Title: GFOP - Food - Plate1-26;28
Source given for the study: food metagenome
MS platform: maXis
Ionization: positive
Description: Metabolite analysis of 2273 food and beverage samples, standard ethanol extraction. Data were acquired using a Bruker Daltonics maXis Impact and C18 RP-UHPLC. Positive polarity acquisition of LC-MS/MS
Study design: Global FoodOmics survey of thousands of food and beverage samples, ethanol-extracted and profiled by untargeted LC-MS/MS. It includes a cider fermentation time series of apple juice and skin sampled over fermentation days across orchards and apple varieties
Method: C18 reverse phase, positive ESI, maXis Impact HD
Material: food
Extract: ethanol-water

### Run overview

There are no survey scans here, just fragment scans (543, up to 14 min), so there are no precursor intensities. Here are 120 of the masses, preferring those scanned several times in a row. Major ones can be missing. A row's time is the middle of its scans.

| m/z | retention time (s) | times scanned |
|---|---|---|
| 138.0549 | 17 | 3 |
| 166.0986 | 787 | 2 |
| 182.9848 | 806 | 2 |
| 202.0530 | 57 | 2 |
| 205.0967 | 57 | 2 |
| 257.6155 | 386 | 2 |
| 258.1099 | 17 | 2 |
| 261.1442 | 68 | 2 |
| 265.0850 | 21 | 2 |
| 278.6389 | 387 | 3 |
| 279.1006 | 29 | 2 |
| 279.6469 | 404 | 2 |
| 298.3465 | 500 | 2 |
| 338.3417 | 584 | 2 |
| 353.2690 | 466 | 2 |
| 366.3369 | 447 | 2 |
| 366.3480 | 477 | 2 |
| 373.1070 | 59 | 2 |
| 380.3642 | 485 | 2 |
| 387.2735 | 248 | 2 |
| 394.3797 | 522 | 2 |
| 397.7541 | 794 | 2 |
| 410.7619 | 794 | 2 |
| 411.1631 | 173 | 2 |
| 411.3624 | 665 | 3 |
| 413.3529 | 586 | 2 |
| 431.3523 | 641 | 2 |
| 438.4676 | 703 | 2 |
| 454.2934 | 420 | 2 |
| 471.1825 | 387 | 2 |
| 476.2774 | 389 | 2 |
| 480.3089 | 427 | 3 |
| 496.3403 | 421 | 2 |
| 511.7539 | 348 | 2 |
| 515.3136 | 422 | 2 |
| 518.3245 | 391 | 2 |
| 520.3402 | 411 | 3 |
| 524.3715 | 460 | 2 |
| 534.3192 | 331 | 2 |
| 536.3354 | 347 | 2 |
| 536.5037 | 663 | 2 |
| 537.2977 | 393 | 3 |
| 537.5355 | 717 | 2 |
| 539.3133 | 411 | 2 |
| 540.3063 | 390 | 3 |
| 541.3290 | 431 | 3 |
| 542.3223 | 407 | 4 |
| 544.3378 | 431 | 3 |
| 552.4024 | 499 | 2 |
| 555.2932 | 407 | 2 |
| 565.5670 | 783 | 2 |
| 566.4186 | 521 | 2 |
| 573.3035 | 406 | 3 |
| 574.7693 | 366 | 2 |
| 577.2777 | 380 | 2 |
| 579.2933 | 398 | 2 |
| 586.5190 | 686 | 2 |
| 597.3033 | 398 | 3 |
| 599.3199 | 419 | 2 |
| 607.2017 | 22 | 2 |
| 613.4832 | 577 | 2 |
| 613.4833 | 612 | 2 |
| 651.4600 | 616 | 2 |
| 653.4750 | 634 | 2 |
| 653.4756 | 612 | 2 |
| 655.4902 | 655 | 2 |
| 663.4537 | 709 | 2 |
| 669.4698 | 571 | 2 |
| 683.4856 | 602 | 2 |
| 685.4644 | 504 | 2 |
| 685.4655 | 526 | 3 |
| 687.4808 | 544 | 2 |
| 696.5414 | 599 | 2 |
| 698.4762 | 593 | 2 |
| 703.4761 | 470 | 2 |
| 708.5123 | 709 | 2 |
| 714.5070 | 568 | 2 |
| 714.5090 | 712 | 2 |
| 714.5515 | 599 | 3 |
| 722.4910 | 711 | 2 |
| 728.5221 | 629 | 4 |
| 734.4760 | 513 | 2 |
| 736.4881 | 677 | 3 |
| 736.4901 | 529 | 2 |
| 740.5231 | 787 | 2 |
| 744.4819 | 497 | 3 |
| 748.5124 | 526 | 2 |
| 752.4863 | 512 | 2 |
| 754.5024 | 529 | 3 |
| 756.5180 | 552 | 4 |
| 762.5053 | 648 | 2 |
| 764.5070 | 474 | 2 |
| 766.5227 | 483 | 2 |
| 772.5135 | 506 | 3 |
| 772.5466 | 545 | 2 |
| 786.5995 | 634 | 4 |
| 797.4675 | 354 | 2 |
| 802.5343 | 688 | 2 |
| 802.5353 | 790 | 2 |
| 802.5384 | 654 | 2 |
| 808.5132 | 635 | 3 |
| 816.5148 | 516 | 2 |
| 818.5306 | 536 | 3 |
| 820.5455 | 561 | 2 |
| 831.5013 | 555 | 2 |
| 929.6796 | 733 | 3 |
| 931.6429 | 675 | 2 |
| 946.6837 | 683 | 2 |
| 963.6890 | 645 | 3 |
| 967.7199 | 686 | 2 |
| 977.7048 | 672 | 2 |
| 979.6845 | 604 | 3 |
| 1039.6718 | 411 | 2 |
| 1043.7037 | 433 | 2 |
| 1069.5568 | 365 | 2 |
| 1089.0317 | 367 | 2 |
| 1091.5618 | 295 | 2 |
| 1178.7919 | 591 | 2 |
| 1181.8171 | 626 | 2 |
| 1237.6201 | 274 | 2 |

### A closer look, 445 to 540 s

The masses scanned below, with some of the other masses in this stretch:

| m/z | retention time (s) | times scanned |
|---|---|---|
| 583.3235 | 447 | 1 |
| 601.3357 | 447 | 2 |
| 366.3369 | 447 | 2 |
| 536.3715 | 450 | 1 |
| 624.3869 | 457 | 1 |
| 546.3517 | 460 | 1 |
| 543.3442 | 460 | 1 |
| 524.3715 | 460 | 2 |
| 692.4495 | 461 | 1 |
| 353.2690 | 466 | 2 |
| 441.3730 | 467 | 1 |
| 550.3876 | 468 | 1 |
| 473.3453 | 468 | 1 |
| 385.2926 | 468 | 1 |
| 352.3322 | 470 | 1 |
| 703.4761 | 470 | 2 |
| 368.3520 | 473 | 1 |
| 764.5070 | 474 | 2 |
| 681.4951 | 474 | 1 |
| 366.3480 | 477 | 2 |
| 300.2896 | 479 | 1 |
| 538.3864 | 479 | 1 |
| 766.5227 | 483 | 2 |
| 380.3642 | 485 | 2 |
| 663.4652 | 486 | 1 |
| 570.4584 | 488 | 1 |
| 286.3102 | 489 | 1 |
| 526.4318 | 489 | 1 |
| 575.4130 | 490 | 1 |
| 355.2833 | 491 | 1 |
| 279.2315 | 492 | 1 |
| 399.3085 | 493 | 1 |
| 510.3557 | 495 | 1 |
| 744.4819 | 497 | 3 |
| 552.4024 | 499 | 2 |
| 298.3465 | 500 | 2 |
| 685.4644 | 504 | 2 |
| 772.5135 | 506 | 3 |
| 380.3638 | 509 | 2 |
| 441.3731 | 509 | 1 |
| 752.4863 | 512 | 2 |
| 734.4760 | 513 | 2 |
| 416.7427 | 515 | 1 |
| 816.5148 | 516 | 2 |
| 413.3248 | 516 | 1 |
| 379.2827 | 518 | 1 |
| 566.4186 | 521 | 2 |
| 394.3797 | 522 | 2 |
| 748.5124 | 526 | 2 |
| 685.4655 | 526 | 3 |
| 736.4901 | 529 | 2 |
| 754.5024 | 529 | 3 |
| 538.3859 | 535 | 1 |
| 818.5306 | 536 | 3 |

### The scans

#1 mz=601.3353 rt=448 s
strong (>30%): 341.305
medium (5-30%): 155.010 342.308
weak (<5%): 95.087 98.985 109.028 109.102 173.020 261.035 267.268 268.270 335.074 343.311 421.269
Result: Likely the lipid LPI 18:0 (C27H53O12P, [M+H]+). Estimated probability 0.78.
Peak assignments:
  155.010 C3H8O5P+
  341.305 C21H41O3+

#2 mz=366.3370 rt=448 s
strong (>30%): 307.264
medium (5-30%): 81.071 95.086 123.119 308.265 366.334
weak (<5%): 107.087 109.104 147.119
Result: Ion formula C23H44NO2+; adduct and structure open. A better scan would help confirm this. Estimated probability 0.94.
Peak assignments:
  95.086 C7H11+
  307.264 C20H35O2+
  366.334 precursor

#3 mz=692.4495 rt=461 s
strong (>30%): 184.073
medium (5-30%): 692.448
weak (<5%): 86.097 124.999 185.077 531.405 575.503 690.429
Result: Tentative composition C35H67NO10P+.
Peak assignments:
  184.073 C5H15NO4P+
  692.448 precursor

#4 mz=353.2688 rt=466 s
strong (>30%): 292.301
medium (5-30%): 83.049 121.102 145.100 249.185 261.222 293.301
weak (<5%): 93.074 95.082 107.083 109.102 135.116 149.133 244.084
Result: Tentative composition C21H37O4+. Some main peaks are unassigned, so the spectrum may be mixed.

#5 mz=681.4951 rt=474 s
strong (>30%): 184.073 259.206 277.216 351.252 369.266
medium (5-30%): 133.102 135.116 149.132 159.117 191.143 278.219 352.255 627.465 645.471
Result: Losses from the precursor: 3 H2O to 627.465. Small ions: 159.117 C12H15+, 149.132 C11H17+, 133.102 C10H13+.

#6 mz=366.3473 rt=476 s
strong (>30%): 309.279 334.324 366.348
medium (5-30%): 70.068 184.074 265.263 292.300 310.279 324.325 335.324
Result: Tentative formulas, best first: C22H44N3O+, score 0.54. If right, neutral C22H43N3O, [M+H]+. Under C22H44N3O+: fragment formulas: 334.324 C21H40N3+, 292.300 C20H38N+, 265.263 C17H33N2+.

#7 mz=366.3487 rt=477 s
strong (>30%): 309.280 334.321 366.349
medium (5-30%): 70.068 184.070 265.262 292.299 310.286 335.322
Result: Tentative formulas, best first: C22H44N3O+, score 0.43.

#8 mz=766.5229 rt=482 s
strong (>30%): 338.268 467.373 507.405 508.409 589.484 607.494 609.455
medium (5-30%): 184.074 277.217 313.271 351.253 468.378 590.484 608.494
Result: A weak lead: PE 34:1;O3, C39H76NO11P, [M+H]+. Estimated probability 0.51.
Peak assignments:
  184.074 C5H15NO4P+
  277.217 C18H29O2+
  351.253 C21H35O4+
  467.373 C28H51O5+
  507.405 C31H55O5+
  589.484 C37H65O5+
  607.494 C37H67O6+
  608.494 C37H69O4P+•

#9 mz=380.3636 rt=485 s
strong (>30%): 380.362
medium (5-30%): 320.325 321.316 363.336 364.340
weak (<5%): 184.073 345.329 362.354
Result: Tentative composition C23H46N3O+. Estimated probability 0.70.
Peak assignments:
  321.316 C22H41O+
  362.354 C23H44N3+
  363.336 C23H43N2O+
  380.362 precursor

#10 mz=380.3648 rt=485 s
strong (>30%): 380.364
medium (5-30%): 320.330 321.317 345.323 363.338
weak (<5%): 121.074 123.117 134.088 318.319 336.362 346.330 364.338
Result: Tentative composition C23H46N3O+. Estimated probability 0.70.
Peak assignments:
  123.117 C9H15+
  320.330 C22H42N+
  321.317 C22H41O+
  363.338 C23H43N2O+
  380.364 precursor

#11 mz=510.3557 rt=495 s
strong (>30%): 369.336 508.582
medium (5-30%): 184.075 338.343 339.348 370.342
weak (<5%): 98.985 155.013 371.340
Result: Ion formula C25H53NO7P+; adduct and structure open.

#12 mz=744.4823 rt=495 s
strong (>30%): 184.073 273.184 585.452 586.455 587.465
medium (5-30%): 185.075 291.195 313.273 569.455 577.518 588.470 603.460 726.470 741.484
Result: Tentative composition C39H71NO10P+. Estimated probability 0.83. Likely class: Glycerophospholipids.
Peak assignments:
  184.073 C5H15NO4P+
  273.184 C18H25O2+
  291.195 C18H27O3+
  313.273 C19H37O3+
  577.518 C37H69O4+
  587.465 C37H63O5+
  726.470 C39H69NO9P+

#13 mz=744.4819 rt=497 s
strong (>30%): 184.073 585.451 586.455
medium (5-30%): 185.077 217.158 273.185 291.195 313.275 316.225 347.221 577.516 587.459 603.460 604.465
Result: Tentative composition C39H71NO10P+. Estimated probability 0.83.
Peak assignments:
  184.073 C5H15NO4P+
  217.158 C15H21O+
  273.185 C18H25O2+
  291.195 C18H27O3+
  313.275 C19H37O3+
  347.221 C21H31O4+
  603.460 C37H63O6+

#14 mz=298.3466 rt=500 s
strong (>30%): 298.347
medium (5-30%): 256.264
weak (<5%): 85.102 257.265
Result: Tentative composition C20H44N+. A better scan would help confirm this.

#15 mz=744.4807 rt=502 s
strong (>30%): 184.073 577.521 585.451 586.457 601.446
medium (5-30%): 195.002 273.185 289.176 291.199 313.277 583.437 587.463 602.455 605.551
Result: Tentative composition C39H71NO10P+. Estimated probability 0.80.
Peak assignments:
  184.073 C5H15NO4P+
  273.185 C18H25O2+
  291.199 C21H25N+•
  313.277 C22H35N+•
  577.521 C37H69O4+
  602.455 C33H65NO6P+

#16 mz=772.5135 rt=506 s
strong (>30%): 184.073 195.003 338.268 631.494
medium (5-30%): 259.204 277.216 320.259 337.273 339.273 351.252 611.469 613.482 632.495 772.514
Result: Tentative composition C41H75NO10P+. A better scan would help confirm this. Estimated probability 0.76.
Peak assignments:
  184.073 C5H15NO4P+
  277.216 C18H29O2+
  320.259 C20H34NO2+
  337.273 C21H37O3+
  338.268 C20H36NO3+
  351.252 C21H35O4+
  611.469 C39H63O5+
  631.494 C39H67O6+
  772.514 precursor

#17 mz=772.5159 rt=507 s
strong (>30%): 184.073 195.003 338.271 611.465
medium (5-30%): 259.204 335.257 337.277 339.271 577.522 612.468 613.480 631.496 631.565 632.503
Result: Tentative composition C41H75NO10P+. A better scan would help confirm this. Estimated probability 0.73.
Peak assignments:
  184.073 C5H15NO4P+
  335.257 C21H35O3+
  337.277 C24H35N+•
  611.465 C32H68O8P+
  613.480 C32H70O8P+
  631.496 C39H67O6+
  632.503 C35H71NO6P+

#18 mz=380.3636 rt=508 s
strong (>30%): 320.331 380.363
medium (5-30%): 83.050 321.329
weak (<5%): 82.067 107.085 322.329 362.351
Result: Tentative formulas, best first: C23H46N3O+, score 0.86. If right, neutral C23H45N3O, [M+H]+. Under C23H46N3O+: assigned product ions: 320.331 C22H42N+, 83.050 C5H7O+.

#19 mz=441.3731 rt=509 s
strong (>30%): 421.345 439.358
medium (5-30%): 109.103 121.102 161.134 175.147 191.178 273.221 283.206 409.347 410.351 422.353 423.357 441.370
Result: Tentative composition C30H49O2+.

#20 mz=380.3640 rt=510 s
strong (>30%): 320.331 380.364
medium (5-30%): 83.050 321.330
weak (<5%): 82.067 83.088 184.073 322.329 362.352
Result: Tentative formulas, best first: C23H46N3O+, score 0.79. If right, neutral C23H45N3O, [M+H]+.

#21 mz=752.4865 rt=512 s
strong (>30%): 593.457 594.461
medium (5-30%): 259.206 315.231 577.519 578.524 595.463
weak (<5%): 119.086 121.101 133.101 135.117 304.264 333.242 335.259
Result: Tentative composition C41H71NO9P+. Estimated probability 0.74.
Peak assignments:
  259.206 C18H27O+
  315.231 C21H31O2+
  335.259 C21H35O3+
  577.519 C37H69O4+

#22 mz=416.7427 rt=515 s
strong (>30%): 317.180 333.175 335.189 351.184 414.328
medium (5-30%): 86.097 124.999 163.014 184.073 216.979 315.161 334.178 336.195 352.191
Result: Small ions: 86.097 C5H12N+.

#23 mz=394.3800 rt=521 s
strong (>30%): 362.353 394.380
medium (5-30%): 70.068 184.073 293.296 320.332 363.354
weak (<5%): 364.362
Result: Losses from the precursor: CH4O to 362.353. Tentative formulas, best first: C24H48N3O+, score 0.27.

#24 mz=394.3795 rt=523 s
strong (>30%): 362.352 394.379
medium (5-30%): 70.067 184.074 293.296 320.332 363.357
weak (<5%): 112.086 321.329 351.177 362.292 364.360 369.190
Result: Tentative formulas, best first: C24H48N3O+, score 0.50.

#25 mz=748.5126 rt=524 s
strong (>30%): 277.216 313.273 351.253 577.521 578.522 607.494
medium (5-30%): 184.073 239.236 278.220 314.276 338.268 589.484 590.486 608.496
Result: Tentative composition C39H75NO10P+. Estimated probability 0.86.
Peak assignments:
  184.073 C5H15NO4P+
  239.236 C16H31O+
  277.216 C18H29O2+
  313.273 C19H37O3+
  338.268 C20H36NO3+
  351.253 C21H35O4+
  577.521 C37H69O4+
  589.484 C37H65O5+
  590.486 C37H67O3P+•
  607.494 C37H67O6+

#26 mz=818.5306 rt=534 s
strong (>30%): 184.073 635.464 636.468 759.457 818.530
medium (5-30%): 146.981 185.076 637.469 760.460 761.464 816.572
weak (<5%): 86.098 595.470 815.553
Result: Tentative composition C44H78NNaO9P+. Estimated probability 0.83.
Peak assignments:
  146.981 C2H5NaO4P+
  759.457 C41H69NaO9P+
  818.530 precursor

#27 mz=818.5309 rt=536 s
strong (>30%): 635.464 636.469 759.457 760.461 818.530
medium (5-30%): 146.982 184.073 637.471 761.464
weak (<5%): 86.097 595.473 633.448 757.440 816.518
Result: Ion C44H78NNaO9P+, likely [M+Na]+ of C44H78NO9P; structure open. Estimated probability 0.81.
Peak assignments:
  86.097 C5H12N+
  146.982 C2H5NaO4P+
  759.457 C41H69NaO9P+
  818.530 precursor

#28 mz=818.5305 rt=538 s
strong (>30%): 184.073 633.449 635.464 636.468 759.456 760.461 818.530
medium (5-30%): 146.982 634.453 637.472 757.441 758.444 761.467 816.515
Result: Ion C44H78NNaO9P+, likely [M+Na]+ of C44H78NO9P; structure open. Estimated probability 0.80.
Peak assignments:
  146.982 C2H5NaO4P+
  759.456 C41H69NaO9P+
  818.530 precursor

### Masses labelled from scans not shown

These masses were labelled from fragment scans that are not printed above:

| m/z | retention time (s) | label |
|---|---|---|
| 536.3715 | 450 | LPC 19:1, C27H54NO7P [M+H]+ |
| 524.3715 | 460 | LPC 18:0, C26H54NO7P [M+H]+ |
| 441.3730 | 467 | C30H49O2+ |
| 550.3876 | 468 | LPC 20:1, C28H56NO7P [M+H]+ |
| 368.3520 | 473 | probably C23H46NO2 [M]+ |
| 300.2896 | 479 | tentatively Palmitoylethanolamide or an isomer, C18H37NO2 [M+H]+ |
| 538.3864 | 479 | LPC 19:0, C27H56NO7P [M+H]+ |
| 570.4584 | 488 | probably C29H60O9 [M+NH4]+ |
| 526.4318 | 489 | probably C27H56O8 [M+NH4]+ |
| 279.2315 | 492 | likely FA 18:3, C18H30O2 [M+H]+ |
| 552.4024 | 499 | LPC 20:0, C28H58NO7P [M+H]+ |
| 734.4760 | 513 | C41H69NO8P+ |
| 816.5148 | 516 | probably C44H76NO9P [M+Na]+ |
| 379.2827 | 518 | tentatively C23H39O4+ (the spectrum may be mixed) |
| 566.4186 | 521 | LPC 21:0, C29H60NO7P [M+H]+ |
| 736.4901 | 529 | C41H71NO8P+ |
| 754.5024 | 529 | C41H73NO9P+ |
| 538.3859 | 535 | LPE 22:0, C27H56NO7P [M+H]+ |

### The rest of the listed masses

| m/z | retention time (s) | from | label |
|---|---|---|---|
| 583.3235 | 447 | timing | probably [M+H-H2O]+ of the molecule that gives 601.3357 (likely LPI 18:0) |
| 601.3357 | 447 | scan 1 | likely LPI 18:0, C27H53O12P [M+H]+ |
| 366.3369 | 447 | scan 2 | probably C23H44NO2+ |
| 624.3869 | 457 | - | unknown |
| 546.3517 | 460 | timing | probably [M+Na]+ of the molecule that gives 524.3715 (LPC 18:0) |
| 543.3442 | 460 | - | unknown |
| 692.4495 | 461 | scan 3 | tentatively C35H67NO10P+ |
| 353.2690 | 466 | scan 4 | tentatively C21H37O4+ (the spectrum may be mixed) |
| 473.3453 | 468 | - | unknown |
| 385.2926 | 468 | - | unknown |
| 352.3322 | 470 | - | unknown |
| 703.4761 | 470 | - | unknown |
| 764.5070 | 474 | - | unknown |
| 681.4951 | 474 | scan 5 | unknown |
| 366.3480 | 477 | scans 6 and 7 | unknown |
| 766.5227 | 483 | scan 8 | tentatively PE 34:1;O3, C39H76NO11P [M+H]+ |
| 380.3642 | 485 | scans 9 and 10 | tentatively C23H46N3O+ |
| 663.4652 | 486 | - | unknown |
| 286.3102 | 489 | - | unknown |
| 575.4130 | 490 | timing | probably [M+Na]+ of the molecule that gives 570.4584 (C29H60O9) |
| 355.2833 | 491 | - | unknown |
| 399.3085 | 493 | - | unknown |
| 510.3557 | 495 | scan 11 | probably C25H53NO7P+ |
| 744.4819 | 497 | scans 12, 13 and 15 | tentatively C39H71NO10P+ |
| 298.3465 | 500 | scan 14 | tentatively C20H44N+ |
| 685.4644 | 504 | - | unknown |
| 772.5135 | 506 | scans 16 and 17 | tentatively C41H75NO10P+ |
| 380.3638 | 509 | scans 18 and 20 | unknown |
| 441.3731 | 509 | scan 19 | tentatively C30H49O2+ |
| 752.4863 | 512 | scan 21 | tentatively C41H71NO9P+ |
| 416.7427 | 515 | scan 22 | unknown |
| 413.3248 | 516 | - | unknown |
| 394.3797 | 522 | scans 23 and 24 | unknown |
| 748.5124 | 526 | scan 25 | tentatively C39H75NO10P+ |
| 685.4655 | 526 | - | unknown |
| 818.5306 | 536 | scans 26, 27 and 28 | probably C44H78NO9P [M+Na]+ |

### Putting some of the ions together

- At 447 s, 2 masses probably come from one molecule, likely LPI 18:0 (C27H53O12P): 601.3357 [M+H]+ and 583.3235 [M+H-H2O]+.
- At 460 s, 2 masses probably come from one molecule, LPC 18:0 (C26H54NO7P): 524.3715 [M+H]+ and 546.3517 [M+Na]+.
- At 488 s, 2 masses probably come from one molecule, C29H60O9: 570.4584 [M+NH4]+ and 575.4130 [M+Na]+.